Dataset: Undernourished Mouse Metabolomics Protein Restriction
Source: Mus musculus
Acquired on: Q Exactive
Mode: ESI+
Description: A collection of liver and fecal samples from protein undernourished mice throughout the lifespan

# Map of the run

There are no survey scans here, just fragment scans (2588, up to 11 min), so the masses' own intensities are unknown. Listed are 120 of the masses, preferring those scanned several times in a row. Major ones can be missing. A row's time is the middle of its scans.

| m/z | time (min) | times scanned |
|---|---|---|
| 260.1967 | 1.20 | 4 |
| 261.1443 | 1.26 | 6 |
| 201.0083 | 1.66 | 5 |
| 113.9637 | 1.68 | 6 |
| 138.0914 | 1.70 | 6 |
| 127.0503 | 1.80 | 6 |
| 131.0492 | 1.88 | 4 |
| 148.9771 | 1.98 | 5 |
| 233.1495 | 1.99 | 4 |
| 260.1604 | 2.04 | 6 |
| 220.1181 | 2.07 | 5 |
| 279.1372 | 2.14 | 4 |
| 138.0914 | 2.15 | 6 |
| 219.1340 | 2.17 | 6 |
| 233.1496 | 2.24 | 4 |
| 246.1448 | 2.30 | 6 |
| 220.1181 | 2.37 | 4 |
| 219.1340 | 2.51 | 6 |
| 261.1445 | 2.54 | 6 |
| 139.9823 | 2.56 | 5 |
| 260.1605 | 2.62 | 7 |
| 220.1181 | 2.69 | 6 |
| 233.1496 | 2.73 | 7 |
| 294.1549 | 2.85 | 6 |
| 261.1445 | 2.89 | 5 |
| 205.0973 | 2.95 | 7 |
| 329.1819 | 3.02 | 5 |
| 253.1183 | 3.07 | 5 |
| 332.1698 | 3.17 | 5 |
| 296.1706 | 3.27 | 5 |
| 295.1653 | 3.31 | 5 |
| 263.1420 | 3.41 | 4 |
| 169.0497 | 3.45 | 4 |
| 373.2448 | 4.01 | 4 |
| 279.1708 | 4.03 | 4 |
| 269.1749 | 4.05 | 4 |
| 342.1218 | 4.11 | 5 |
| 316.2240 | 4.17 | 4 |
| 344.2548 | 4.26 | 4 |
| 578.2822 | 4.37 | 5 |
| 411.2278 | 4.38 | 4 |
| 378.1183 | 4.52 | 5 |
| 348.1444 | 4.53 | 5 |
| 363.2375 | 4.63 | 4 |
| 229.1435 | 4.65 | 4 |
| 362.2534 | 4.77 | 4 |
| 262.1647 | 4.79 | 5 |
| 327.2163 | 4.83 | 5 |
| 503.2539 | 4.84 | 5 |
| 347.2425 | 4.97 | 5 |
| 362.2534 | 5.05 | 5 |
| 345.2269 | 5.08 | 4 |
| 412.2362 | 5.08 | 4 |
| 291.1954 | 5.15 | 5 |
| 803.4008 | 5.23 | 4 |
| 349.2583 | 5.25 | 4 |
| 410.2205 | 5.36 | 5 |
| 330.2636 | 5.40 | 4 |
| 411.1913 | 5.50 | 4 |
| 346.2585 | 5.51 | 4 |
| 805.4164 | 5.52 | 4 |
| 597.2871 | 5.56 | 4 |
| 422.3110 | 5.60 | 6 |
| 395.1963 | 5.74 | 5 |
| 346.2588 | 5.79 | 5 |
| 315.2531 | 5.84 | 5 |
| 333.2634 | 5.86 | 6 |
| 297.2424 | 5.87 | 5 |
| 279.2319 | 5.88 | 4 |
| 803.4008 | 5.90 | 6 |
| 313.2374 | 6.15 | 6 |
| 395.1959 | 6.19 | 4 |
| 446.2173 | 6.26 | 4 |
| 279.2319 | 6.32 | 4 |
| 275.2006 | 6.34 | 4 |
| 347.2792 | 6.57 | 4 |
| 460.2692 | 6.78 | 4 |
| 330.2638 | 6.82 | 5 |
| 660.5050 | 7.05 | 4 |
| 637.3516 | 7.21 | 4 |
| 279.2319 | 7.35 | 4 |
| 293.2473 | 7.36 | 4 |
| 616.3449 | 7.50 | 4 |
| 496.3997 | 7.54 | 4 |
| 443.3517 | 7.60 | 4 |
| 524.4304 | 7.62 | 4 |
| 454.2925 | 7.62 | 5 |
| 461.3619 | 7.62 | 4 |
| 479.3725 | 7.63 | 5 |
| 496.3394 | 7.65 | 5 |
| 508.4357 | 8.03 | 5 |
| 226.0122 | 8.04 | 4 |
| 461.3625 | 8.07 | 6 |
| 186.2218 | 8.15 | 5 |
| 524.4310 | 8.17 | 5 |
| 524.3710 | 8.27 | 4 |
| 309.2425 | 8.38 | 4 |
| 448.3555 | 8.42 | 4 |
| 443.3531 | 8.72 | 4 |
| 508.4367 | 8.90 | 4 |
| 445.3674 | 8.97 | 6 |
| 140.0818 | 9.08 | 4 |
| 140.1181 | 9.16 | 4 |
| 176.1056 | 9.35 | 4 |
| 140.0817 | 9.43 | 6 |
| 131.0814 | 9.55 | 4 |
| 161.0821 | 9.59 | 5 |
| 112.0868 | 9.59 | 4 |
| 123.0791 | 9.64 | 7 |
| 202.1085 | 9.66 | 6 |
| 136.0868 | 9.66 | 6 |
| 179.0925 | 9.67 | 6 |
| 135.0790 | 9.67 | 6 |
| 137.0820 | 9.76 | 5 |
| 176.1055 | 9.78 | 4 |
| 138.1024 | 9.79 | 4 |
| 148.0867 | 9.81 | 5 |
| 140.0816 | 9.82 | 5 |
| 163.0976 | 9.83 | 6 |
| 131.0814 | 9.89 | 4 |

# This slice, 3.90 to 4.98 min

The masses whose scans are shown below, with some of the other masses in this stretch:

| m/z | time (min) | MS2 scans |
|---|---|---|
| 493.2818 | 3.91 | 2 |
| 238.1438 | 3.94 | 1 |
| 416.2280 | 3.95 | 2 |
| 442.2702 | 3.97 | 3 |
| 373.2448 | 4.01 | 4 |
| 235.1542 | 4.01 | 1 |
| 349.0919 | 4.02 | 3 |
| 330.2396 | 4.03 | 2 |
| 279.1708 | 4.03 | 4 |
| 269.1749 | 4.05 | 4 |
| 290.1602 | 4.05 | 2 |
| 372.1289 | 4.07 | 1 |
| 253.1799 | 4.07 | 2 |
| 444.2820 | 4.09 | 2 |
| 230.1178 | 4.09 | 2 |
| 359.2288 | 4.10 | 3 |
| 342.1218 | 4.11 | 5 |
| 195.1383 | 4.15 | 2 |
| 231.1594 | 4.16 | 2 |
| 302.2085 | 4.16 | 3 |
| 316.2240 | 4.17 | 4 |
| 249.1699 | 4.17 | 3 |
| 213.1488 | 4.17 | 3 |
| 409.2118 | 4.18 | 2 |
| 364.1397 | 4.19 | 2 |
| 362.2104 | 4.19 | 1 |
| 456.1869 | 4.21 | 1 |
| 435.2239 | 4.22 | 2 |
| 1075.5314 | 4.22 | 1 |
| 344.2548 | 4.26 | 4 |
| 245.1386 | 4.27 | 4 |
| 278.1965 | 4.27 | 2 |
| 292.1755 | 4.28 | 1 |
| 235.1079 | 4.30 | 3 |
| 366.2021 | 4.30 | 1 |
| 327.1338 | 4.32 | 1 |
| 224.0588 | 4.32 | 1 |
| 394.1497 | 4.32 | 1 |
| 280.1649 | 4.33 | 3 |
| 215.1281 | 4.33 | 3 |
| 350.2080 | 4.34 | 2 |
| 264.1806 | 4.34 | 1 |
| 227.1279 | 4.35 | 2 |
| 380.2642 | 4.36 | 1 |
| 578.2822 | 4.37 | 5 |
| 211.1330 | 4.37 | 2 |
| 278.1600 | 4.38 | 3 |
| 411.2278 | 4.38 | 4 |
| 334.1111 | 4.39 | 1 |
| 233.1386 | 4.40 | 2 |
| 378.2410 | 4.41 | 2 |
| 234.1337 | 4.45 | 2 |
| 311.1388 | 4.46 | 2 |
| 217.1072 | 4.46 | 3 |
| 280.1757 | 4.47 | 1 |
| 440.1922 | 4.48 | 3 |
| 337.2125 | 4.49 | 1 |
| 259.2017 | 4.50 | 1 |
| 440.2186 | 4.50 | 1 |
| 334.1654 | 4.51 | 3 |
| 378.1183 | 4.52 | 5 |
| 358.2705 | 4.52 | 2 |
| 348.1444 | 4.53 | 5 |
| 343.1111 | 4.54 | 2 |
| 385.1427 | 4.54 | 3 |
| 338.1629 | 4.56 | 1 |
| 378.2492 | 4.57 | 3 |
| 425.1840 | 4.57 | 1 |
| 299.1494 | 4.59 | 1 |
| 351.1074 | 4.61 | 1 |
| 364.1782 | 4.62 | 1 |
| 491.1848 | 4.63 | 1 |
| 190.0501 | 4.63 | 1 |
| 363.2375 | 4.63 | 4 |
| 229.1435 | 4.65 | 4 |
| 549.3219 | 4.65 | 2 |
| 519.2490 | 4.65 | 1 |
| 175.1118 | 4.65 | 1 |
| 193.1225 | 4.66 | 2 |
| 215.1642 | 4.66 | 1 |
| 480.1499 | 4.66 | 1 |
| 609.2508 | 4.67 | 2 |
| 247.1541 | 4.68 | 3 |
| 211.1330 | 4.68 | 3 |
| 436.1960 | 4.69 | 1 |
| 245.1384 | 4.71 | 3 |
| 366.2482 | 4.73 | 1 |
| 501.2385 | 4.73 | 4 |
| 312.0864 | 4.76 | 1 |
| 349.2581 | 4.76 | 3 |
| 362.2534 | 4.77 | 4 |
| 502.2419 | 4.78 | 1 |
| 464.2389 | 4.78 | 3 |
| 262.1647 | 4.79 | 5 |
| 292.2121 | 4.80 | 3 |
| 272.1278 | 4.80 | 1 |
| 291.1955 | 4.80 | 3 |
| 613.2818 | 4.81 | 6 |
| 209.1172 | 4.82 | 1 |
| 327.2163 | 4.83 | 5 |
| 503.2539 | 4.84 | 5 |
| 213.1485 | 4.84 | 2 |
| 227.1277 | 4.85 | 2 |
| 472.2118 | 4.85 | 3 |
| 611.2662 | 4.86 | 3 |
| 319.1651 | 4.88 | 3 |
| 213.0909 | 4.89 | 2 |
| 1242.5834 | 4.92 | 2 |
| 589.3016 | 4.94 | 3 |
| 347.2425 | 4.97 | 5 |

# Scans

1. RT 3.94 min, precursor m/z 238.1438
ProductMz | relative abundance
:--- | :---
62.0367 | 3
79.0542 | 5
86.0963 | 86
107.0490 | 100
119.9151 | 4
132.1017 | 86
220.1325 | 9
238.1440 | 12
C13H20NO3+; most likely C13H19NO3 as [M+H]+. No structure assigned. Confidence 0.98.

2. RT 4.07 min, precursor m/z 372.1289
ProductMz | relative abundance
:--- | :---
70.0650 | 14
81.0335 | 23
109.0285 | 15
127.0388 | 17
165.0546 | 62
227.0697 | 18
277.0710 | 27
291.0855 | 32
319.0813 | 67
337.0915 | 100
Fragments: 337.0915 C16H17O8+, 319.0813 C16H15O7+. The ion is C16H22NO9+. Confidence 0.99.

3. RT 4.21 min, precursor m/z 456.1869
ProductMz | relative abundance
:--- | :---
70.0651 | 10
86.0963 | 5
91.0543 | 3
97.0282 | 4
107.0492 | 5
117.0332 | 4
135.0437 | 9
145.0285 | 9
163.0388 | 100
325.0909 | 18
C21H30NO10+; most likely C21H26O10 as [M+NH4]+. No structure assigned. Confidence 0.93. Class: Cinnamic acids and derivatives.

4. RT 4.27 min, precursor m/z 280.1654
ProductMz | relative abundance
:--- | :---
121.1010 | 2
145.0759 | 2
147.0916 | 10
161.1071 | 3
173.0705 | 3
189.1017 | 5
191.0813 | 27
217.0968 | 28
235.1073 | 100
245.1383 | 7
Assigned ions: 235.1073 C12H15N2O3+, 217.0968 C12H13N2O2+, 191.0813 C10H11N2O2+, 189.1017 C11H13N2O+, 147.0916 C9H11N2+. Best ion formula, uncertain: C14H22N3O3+. Confidence 0.86.

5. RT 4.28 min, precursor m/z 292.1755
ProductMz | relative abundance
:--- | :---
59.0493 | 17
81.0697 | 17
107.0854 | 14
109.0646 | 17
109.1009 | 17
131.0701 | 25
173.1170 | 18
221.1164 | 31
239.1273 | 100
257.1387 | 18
Assigned product ions: 239.1273 C13H19O4+, 221.1164 C13H17O3+, 173.1170 C9H17O3+, 131.0701 C6H11O3+. The ion is C13H26NO6+. Confidence 0.92.

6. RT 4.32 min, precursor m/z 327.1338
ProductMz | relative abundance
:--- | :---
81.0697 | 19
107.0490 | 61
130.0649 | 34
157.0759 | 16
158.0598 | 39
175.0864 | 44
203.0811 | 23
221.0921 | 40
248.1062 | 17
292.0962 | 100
Peaks explained: 292.0962 C18H14NO3+, 221.0921 C11H13N2O3+, 175.0864 C10H11N2O+, 107.0490 C7H7O+. C18H19N2O4+ fits the precursor's mass; [M+H]+ of C18H18N2O4. Structure not assigned.

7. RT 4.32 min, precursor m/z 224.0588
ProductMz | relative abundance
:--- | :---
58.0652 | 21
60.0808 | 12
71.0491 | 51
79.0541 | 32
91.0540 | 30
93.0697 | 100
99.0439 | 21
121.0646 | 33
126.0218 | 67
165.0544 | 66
Assigned product ions: 126.0218 C2H8NO3S+, 93.0697 C7H9+. C7H14NO5S+; most likely C7H13NO5S as [M+H]+. No structure assigned. Confidence 0.91.

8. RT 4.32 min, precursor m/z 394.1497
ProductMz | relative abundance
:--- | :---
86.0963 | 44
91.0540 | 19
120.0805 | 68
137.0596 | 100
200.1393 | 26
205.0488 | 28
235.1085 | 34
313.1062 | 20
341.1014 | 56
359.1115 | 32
Fragment formulas: 359.1115 C19H19O7+, 341.1014 C19H17O6+, 137.0596 C8H9O2+. The ion is C19H24NO8+. Confidence 1.00.

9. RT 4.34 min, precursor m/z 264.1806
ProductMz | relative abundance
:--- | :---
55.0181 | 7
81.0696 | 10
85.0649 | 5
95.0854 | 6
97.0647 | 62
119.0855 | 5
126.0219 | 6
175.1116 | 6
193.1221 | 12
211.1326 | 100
The ion is C12H26NO5+. Confidence 1.00.

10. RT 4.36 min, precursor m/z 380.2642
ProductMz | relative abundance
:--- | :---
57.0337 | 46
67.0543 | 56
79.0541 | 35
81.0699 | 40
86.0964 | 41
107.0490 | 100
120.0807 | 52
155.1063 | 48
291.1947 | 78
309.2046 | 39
The ion is C18H38NO7+. Confidence 0.98.

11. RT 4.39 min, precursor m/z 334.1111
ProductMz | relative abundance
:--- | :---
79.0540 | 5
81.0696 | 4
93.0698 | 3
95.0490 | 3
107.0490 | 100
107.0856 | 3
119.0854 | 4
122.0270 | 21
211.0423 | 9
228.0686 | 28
Assigned product ions: 228.0686 C10H14NO3S+, 211.0423 C10H11O3S+, 122.0270 C3H8NO2S+, 107.0490 C7H7O+, 79.0540 C6H7+. C17H20NO4S+; most likely C17H19NO4S as [M+H]+. No structure assigned. Confidence 0.95. Class: Carboxylic acids and derivatives.

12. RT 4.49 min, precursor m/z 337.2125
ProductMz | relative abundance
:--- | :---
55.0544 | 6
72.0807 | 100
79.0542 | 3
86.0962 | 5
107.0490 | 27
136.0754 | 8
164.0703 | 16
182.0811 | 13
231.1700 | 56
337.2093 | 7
Peaks explained: 231.1700 C11H23N2O3+, 182.0811 C9H12NO3+, 164.0703 C9H10NO2+, 136.0754 C8H10NO+, 107.0490 C7H7O+, 72.0807 C4H10N+. C18H29N2O4+; most likely C18H28N2O4 as [M+H]+. No structure assigned. Confidence 0.95.

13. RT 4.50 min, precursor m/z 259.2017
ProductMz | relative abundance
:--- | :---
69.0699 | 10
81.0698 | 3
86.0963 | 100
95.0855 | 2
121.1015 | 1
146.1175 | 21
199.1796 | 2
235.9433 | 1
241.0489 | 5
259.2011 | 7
C13H27N2O3+; most likely C13H26N2O3 as [M+H]+. No structure assigned. Confidence 0.98.

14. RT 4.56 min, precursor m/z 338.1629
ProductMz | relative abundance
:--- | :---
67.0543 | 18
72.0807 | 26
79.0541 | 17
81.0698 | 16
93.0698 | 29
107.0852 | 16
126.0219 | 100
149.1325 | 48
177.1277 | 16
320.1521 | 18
C14H28NO6S+; most likely C14H27NO6S as [M+H]+. No structure assigned. Confidence 0.73.

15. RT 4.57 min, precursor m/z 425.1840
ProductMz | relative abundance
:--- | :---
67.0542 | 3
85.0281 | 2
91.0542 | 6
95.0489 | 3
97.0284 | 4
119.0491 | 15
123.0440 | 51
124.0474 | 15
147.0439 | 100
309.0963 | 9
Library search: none. Tentative formulas, best first: C20H30N2O6P+, score 0.39. Small ions: 123.0440 C7H7O2+, 91.0542 C7H7+.

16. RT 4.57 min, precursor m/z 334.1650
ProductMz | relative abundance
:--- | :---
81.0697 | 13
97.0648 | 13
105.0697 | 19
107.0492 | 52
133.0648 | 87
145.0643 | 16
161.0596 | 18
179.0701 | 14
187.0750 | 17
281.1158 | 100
C18H24NO5+; most likely C18H20O5 as [M+NH4]+. No structure assigned. Confidence 0.94.

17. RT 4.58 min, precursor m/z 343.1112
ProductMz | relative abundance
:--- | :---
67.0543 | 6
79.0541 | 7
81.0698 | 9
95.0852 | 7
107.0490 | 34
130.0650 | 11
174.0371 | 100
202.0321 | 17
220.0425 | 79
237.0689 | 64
Best ion formula, uncertain: C18H19N2O3S+. Confidence 0.55.

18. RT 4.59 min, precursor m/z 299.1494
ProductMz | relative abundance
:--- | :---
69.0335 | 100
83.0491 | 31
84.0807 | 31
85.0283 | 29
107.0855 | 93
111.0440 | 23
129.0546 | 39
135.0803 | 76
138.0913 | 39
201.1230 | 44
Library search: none. No formula scored well. Small ions: 138.0913 C8H12NO+, 135.0803 C9H11O+, 129.0546 C6H9O3+, 107.0855 C8H11+, 69.0335 C4H5O+.

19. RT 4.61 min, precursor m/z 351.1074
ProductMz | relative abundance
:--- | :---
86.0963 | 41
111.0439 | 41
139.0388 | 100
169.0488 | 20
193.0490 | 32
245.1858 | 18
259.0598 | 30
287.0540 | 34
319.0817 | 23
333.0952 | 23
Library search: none. No formula scored well. Losses from the precursor: CH4O to 319.0817. Small ions: 139.0388 C7H7O3+, 111.0439 C6H7O2+, 86.0963 C5H12N+.

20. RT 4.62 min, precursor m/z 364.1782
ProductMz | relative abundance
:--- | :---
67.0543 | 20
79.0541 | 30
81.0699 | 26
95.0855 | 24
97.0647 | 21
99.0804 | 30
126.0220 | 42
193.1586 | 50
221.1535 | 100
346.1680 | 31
C16H30NO6S+; most likely C16H29NO6S as [M+H]+. No structure assigned. This scan alone may not settle the call. Confidence 0.84.
Chance of each structure for C16H29NO6S [M+H]+: 12% CCCCCC(=O)CCC(=O)CCCCC(=O)NCCS(=O)(=O)O (in silico); 3% CCCCCC(=O)CCCC(=O)CCCC(=O)NCCS(=O)(=O)O (in silico); 85% none of these

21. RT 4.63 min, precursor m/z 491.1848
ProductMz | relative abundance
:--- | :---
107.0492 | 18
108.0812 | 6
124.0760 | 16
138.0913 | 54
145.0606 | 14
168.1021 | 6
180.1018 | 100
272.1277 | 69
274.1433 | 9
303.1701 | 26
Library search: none. Tentative formulas, best first: C24H31N2O7S+, score 0.53; C18H32N2NaO12+, score 0.25. If C24H31N2O7S+: fragment formulas: 272.1277 C16H18NO3+, 180.1018 C10H14NO2+, 138.0913 C8H12NO+.

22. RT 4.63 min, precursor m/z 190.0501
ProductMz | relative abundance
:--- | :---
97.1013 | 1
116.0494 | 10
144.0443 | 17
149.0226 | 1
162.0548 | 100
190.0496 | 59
[M+H]+ of C10H7NO3, probably Kynurenic acid, O=C(O)c1cc(=O)c2ccccc2[nH]1. Confidence 0.79.
Chance of each structure for C10H7NO3 [M+H]+: 79% Kynurenic acid, O=C(O)c1cc(=O)c2ccccc2[nH]1; 5% 8-hydroxy-2-quinolinecarboxylic acid, O=C(O)c1ccc2cccc(O)c2n1; 16% none of these

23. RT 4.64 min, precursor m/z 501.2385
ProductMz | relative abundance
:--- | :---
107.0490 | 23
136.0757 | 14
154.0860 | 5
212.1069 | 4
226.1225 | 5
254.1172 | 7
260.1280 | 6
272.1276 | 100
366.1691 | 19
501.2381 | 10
Fragment formulas: 366.1691 C22H24NO4+, 272.1276 C16H18NO3+, 107.0490 C7H7O+. Best ion formula, uncertain: C30H33N2O5+. Confidence 0.76.

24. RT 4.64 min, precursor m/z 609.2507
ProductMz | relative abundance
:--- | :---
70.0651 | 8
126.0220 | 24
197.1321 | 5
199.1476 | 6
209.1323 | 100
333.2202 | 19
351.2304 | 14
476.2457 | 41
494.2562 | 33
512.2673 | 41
Fragments: 512.2673 C26H42NO7S+, 199.1476 C15H19+, 197.1321 C15H17+, 126.0220 C2H8NO3S+, 70.0651 C4H8N+. Best ion formula, uncertain: C26H45N2O10S2+. Confidence 0.76. Class: Steroids and steroid derivatives.
Chance of each structure for C26H41NO10S2 [M+NH4]+: 11% CC(CCC(=O)NCCS(=O)(=O)O)C1CCC2C3C(=O)CC4CC(=O)CCC4(C)C3CC(OS(=O)(=O)O)C12C (in silico); 4% CC(CCC(=O)NCCS(=O)(=O)O)C1CCC2C3C(OS(=O)(=O)O)CC4=CC(=O)CCC4(C)C3CC(O)C12C (in silico); 85% none of these

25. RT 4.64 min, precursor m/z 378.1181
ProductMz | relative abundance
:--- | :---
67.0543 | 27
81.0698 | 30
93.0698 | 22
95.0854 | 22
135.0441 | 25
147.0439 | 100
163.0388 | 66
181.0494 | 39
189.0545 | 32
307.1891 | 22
Peaks explained: 181.0494 C9H9O4+, 163.0388 C9H7O3+, 147.0439 C9H7O2+. C18H20NO8+; most likely C18H16O8 as [M+NH4]+. No structure assigned. Confidence 0.89.
Chance of each structure for C18H16O8 [M+NH4]+: 47% O=C(O)C1C(c2ccc(O)c(O)c2)C(C(=O)O)C1c1ccc(O)c(O)c1; 53% none of these

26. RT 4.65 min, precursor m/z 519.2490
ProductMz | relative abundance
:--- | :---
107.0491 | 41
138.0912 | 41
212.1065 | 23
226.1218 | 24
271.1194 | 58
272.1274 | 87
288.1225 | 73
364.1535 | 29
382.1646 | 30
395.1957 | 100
Best ion formula, uncertain: C30H35N2O6+. This ion alone may not settle the call. Confidence 0.74.

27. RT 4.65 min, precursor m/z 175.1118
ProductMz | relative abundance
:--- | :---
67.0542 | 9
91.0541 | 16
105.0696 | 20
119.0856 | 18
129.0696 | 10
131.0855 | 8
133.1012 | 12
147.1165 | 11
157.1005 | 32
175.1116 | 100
The ion is C12H15O+. May be an in-source fragment. Confidence 1.00.

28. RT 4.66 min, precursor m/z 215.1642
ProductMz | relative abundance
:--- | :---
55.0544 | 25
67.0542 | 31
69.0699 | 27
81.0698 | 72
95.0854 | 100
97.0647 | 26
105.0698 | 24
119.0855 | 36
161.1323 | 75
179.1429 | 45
C12H23O3+; most likely C12H22O3 as [M+H]+. No structure assigned. Confidence 0.86.

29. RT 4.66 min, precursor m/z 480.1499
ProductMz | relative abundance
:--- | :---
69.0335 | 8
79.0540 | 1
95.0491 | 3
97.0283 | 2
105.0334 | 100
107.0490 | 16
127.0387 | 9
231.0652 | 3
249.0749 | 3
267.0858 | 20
Best ion formula, uncertain: C22H26NO11+. Confidence 0.75.

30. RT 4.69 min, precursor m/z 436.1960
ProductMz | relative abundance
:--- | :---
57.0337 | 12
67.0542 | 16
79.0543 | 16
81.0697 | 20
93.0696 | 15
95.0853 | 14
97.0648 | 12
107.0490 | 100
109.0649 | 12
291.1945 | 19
Tentatively syringaresinol, COc1cc(C2OCC3C(c4cc(OC)c(O)c(OC)c4)OCC23)cc(OC)c1O (C22H26O8, [M+NH4]+). Confidence 0.63.
Chance of each structure for C22H26O8 [M+NH4]+: 63% syringaresinol, COc1cc(C2OCC3C(c4cc(OC)c(O)c(OC)c4)OCC23)cc(OC)c1O; 37% none of these

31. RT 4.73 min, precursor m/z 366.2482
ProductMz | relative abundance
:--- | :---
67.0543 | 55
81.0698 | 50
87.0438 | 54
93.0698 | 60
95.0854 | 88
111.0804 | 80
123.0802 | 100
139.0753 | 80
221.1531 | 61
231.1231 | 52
Peaks explained: 123.0802 C8H11O+, 95.0854 C7H11+. C17H36NO7+; most likely C17H32O7 as [M+NH4]+. No structure assigned. Confidence 0.98.

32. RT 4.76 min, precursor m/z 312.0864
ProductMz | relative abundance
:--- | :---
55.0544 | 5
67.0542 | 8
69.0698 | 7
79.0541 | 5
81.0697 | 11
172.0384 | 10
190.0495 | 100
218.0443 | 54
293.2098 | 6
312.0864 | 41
Fragment formulas: 218.0443 C11H8NO4+, 190.0495 C10H8NO3+, 172.0384 C10H6NO2+. C17H14NO5+; most likely C17H13NO5 as [M+H]+. No structure assigned. Confidence 0.92.

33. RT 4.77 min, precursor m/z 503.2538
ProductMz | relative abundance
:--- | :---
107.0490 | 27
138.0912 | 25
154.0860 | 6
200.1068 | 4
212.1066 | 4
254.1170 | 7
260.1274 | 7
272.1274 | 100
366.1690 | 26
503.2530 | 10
Best ion formula, uncertain: C30H35N2O5+. Confidence 0.64.

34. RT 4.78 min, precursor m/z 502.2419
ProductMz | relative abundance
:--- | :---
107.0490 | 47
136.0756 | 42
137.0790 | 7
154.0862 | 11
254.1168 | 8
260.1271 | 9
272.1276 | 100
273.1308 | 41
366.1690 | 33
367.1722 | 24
Best ion formula, uncertain: C30H33N2O5+. What was isolated is the M+1 isotope of that ion. Confidence 0.74.

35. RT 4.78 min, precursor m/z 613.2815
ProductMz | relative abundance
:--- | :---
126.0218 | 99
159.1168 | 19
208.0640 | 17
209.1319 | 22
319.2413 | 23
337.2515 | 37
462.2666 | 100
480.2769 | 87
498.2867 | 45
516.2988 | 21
The ion is C26H49N2O10S2+. Confidence 0.97. Class: Steroids and steroid derivatives.

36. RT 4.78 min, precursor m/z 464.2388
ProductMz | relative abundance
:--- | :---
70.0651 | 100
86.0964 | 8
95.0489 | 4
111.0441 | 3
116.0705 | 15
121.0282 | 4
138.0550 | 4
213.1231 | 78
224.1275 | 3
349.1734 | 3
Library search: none. Tentative formulas, best first: C23H34N3O7+, score 0.71. If right, neutral C23H33N3O7, [M+H]+. Small ions: 116.0705 C5H10NO2+, 86.0964 C5H12N+, 70.0651 C4H8N+.

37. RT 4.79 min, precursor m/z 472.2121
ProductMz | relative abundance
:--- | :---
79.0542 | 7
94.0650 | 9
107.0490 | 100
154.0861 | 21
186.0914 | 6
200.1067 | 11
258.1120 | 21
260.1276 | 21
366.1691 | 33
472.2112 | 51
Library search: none. Tentative formulas, best first: C29H30NO5+, score 0.85. If right, neutral C29H29NO5, [M+H]+. Small ions: 154.0861 C8H12NO2+, 107.0490 C7H7O+, 94.0650 C6H8N+, 79.0542 C6H7+.

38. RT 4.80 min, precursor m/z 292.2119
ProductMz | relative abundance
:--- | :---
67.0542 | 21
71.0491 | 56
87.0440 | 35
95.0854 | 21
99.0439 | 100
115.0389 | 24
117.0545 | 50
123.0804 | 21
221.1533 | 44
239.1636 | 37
Tentatively the lipid FA 14:1;O3 (C14H26O5, [M+NH4]+). Confidence 0.72.

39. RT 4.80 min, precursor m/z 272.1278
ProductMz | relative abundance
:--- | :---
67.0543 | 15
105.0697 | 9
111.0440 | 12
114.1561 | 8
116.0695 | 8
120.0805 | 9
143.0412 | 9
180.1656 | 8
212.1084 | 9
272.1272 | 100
Peaks explained: 111.0440 C6H7O2+, 67.0543 C5H7+. Best ion formula, uncertain: C16H18NO3+. Confidence 0.81.
Chance of each structure for C16H17NO3 [M+H]+: 10% C=CCC(=CC(=O)Nc1ccc(C=C)cc1)C(=O)OC; 90% none of these

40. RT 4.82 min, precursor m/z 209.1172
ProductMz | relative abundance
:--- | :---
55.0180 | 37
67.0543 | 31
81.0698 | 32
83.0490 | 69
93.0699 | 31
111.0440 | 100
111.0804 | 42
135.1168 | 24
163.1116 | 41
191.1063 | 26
Level 3: related to the [M+H-H2O]+ ion of 5-(6-Methyl-6-hydroxyheptyl)furan-2(5H)-one, CC(C)(O)CCCCCC1C=CC(=O)O1, with +O -H2 (+13.9793 Da). Ion formula C12H17O3+. Treat the relationship as a lead only.

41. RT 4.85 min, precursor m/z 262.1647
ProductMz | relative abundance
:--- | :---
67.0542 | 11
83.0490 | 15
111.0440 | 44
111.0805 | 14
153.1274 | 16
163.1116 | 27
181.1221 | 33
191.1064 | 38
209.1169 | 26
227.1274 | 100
Tentative: 4-Oxododecanedioic acid (C12H20O5, [M+NH4]+), C(CCCCCCC(=O)CCC(=O)O)C(=O)O, or a close isomer. In shorthand, FA 12:2;O3.

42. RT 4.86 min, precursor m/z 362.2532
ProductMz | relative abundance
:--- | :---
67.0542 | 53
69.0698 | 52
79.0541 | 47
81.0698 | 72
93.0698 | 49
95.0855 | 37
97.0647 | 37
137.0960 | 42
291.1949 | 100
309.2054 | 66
C18H36NO6+; most likely C18H32O6 as [M+NH4]+. No structure assigned. Confidence 1.00.
Chance of each structure for C18H32O6 [M+NH4]+: 12% delta14-10-PhytoF, CCC(O)C=CC1OC(C(O)CCCCCCCC(=O)O)CC1O; 6% delta14-9-PhytoF, CCC(O)C=CC(O)C1CC(O)C(CCCCCCCC(=O)O)O1; 6% FA 18:2+4O, CCC(O)C1CC(O)C(C=CC(O)CCCCCCCC(=O)O)O1; 5% delta10-13-PhytoF, CCC1OC(C(O)C=CC(O)CCCCCCCC(=O)O)CC1O; 71% none of these

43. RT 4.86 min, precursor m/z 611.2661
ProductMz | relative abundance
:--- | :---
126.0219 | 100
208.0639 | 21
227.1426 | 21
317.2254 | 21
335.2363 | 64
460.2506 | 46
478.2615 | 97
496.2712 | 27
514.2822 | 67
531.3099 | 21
Assigned ions: 531.3099 C26H47N2O7S+, 514.2822 C26H44NO7S+, 227.1426 C16H19O+, 208.0639 C7H14NO4S+, 126.0219 C2H8NO3S+. C26H47N2O10S2+; most likely C26H43NO10S2 as [M+NH4]+. No structure assigned. Confidence 0.85.
Chance of each structure for C26H43NO10S2 [M+NH4]+: 6% CC(CCC(=O)NCCS(=O)(=O)O)C1CCC2C3C(=O)CC4CC(OS(=O)(=O)O)CCC4(C)C3CC(O)C12C (in silico); 4% CC(CCC(=O)NCCS(=O)(=O)O)C1CCC2C3C(OS(=O)(=O)O)CC4CC(=O)CCC4(C)C3CC(O)C12C (in silico); 90% none of these

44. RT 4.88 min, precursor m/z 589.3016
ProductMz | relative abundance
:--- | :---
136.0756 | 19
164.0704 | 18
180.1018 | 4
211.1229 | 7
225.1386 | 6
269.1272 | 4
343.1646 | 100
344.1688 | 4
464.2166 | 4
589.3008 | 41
Tentatively C=CC1=C(C)C(CC2=NC(=Cc3[nH]c(CC4NC(=O)C(C)=C4CC)c(C)c3CCC(=O)O)C(CCC(=O)O)=C2C)NC1=O (C33H40N4O6, [M+H]+). Confidence 0.64.
Chance of each structure for C33H40N4O6 [M+H]+: 64% C=CC1=C(C)C(CC2=NC(=Cc3[nH]c(CC4NC(=O)C(C)=C4CC)c(C)c3CCC(=O)O)C(CCC(=O)O)=C2C)NC1=O; 36% none of these

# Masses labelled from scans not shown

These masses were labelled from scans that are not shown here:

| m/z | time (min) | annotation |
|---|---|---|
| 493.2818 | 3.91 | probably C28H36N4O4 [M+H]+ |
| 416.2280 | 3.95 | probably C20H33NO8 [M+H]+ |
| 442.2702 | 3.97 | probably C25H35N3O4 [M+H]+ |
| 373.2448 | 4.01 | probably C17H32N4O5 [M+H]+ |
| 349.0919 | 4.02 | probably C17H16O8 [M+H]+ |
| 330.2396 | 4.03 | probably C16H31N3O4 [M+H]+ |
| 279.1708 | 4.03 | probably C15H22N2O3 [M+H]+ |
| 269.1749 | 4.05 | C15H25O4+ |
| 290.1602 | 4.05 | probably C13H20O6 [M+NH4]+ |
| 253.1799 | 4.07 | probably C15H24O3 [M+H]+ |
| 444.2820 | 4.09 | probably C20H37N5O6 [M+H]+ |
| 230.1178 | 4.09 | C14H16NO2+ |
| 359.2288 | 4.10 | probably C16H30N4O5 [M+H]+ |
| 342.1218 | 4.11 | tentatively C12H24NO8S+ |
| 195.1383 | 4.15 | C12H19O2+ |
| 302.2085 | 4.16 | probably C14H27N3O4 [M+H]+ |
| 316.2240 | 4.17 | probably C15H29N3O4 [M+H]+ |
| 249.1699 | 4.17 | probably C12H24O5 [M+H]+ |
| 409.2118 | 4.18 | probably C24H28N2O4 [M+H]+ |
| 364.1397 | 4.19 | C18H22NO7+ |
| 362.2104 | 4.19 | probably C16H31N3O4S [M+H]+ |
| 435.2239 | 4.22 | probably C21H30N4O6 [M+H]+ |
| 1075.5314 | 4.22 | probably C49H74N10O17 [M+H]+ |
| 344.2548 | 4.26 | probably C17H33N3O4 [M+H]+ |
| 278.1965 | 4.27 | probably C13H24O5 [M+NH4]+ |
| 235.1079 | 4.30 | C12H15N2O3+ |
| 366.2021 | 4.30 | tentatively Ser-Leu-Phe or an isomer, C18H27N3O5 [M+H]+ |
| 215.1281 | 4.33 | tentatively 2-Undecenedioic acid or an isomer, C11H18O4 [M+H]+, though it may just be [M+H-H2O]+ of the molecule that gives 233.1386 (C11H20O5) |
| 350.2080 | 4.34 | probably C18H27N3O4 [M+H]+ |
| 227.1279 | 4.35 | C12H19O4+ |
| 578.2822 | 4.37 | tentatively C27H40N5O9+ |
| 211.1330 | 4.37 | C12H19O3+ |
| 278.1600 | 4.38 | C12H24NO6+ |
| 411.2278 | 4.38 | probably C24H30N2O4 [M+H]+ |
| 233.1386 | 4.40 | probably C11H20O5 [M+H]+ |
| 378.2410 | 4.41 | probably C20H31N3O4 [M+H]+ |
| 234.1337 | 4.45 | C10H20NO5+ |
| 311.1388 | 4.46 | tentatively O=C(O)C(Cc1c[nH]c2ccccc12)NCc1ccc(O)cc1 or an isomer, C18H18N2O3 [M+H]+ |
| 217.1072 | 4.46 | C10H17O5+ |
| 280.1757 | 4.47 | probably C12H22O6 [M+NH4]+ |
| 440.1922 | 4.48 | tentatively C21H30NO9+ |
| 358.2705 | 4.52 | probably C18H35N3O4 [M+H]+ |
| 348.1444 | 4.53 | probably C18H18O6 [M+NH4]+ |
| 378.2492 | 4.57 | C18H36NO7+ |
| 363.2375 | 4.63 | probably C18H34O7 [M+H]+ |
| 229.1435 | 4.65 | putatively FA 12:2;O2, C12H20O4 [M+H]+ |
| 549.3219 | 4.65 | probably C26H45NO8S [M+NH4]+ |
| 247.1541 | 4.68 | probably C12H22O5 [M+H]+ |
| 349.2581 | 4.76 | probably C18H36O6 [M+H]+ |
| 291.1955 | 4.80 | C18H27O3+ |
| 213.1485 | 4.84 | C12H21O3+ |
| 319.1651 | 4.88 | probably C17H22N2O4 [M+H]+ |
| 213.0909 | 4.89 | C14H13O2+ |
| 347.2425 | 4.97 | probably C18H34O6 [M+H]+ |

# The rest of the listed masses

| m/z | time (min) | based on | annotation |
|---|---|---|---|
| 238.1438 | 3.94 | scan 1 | probably C13H19NO3 [M+H]+ |
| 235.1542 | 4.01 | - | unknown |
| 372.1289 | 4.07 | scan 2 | C16H22NO9+ |
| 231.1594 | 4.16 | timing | probably [M+H-H2O]+ of the molecule that gives 249.1699 (C12H24O5) |
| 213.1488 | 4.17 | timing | probably [M+H-2H2O]+ of the molecule that gives 249.1699 (C12H24O5) |
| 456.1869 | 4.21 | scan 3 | probably C21H26O10 [M+NH4]+ |
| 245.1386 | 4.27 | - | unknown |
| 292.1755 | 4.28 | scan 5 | C13H26NO6+ |
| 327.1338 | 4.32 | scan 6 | probably C18H18N2O4 [M+H]+ |
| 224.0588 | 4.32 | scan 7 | probably C7H13NO5S [M+H]+ |
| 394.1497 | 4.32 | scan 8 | C19H24NO8+ |
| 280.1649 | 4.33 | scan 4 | tentatively C14H22N3O3+ |
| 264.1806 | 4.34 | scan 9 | C12H26NO5+ |
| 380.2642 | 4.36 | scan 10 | C18H38NO7+ |
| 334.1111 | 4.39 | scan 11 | probably C17H19NO4S [M+H]+ |
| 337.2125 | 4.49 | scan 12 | probably C18H28N2O4 [M+H]+ |
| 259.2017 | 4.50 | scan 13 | probably C13H26N2O3 [M+H]+ |
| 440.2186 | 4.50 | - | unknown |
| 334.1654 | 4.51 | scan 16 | probably C18H20O5 [M+NH4]+ |
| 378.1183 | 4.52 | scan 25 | probably C18H16O8 [M+NH4]+ |
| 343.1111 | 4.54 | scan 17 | tentatively C18H19N2O3S+ |
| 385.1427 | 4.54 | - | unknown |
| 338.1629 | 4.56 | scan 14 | probably C14H27NO6S [M+H]+ |
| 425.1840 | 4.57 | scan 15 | unknown |
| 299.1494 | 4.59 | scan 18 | unknown |
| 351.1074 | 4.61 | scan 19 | unknown |
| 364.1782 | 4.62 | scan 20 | probably C16H29NO6S [M+H]+ |
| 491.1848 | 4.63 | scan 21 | unknown |
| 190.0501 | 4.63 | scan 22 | likely Kynurenic acid, C10H7NO3 [M+H]+ |
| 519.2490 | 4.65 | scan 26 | tentatively C30H35N2O6+ |
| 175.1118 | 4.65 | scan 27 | C12H15O+ |
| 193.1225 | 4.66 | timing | probably [M+H-2H2O]+ of the molecule that gives 229.1435 (putatively FA 12:2;O2) |
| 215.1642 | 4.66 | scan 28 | probably C12H22O3 [M+H]+ |
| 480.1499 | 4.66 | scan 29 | tentatively C22H26NO11+ |
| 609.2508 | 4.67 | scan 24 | tentatively C26H45N2O10S2+ |
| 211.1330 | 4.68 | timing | probably [M+H-H2O]+ of the molecule that gives 229.1435 (putatively FA 12:2;O2) |
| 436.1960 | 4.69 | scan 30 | tentatively syringaresinol, C22H26O8 [M+NH4]+ |
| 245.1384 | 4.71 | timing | probably [M+H]+ of the molecule that gives 262.1647 (tentatively 4-Oxododecanedioic acid or an isomer) |
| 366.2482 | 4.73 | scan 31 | probably C17H32O7 [M+NH4]+ |
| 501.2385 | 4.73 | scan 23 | tentatively C30H33N2O5+ |
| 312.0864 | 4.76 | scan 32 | probably C17H13NO5 [M+H]+ |
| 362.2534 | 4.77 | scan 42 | probably C18H32O6 [M+NH4]+ |
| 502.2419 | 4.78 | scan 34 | perhaps an isotope peak of C30H33N2O5+ |
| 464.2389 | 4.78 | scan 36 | unknown |
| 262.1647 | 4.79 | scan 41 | tentatively 4-Oxododecanedioic acid or an isomer, C12H20O5 [M+NH4]+ |
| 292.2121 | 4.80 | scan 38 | tentatively FA 14:1;O3, C14H26O5 [M+NH4]+ |
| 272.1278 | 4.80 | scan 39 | tentatively C16H18NO3+ |
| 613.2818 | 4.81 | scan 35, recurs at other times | C26H49N2O10S2+ (perhaps background, or a peak's tail) |
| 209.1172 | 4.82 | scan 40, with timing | probably [M+H-2H2O]+ of the molecule that gives 262.1647 (tentatively 4-Oxododecanedioic acid or an isomer) |
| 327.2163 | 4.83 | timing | probably [M+H-H2O]+ of the molecule that gives 362.2534 (C18H32O6) |
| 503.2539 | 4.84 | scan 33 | tentatively C30H35N2O5+ |
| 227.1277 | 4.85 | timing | probably [M+H-H2O]+ of the molecule that gives 262.1647 (tentatively 4-Oxododecanedioic acid or an isomer) |
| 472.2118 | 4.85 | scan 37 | unknown |
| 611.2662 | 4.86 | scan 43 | probably C26H43NO10S2 [M+NH4]+ |
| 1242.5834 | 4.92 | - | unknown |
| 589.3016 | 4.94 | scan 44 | tentatively C=CC1=C(C)C(CC2=NC(=Cc3[nH]c(CC4NC(=O)C(C)=C4CC)c(C)c3CCC(=O)O)C(CCC(=O)O)=C2C)NC1=O, C33H40N4O6 [M+H]+ |

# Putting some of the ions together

- At 4.17 min, 3 masses probably come from one molecule, C12H24O5: 249.1699 [M+H]+, 231.1594 [M+H-H2O]+ and 213.1488 [M+H-2H2O]+.
- At 4.65 min, 3 masses probably come from one molecule, putatively FA 12:2;O2 (C12H20O4): 229.1435 [M+H]+, 211.1330 [M+H-H2O]+ and 193.1225 [M+H-2H2O]+.
- At 4.77 min, 2 masses probably come from one molecule, C18H32O6: 362.2534 [M+NH4]+ and 327.2163 [M+H-H2O]+.
- At 4.79 min, 4 masses probably come from one molecule, tentatively 4-Oxododecanedioic acid or an isomer (C12H20O5): 262.1647 [M+NH4]+, 245.1384 [M+H]+, 227.1277 [M+H-H2O]+ and 209.1172 [M+H-2H2O]+.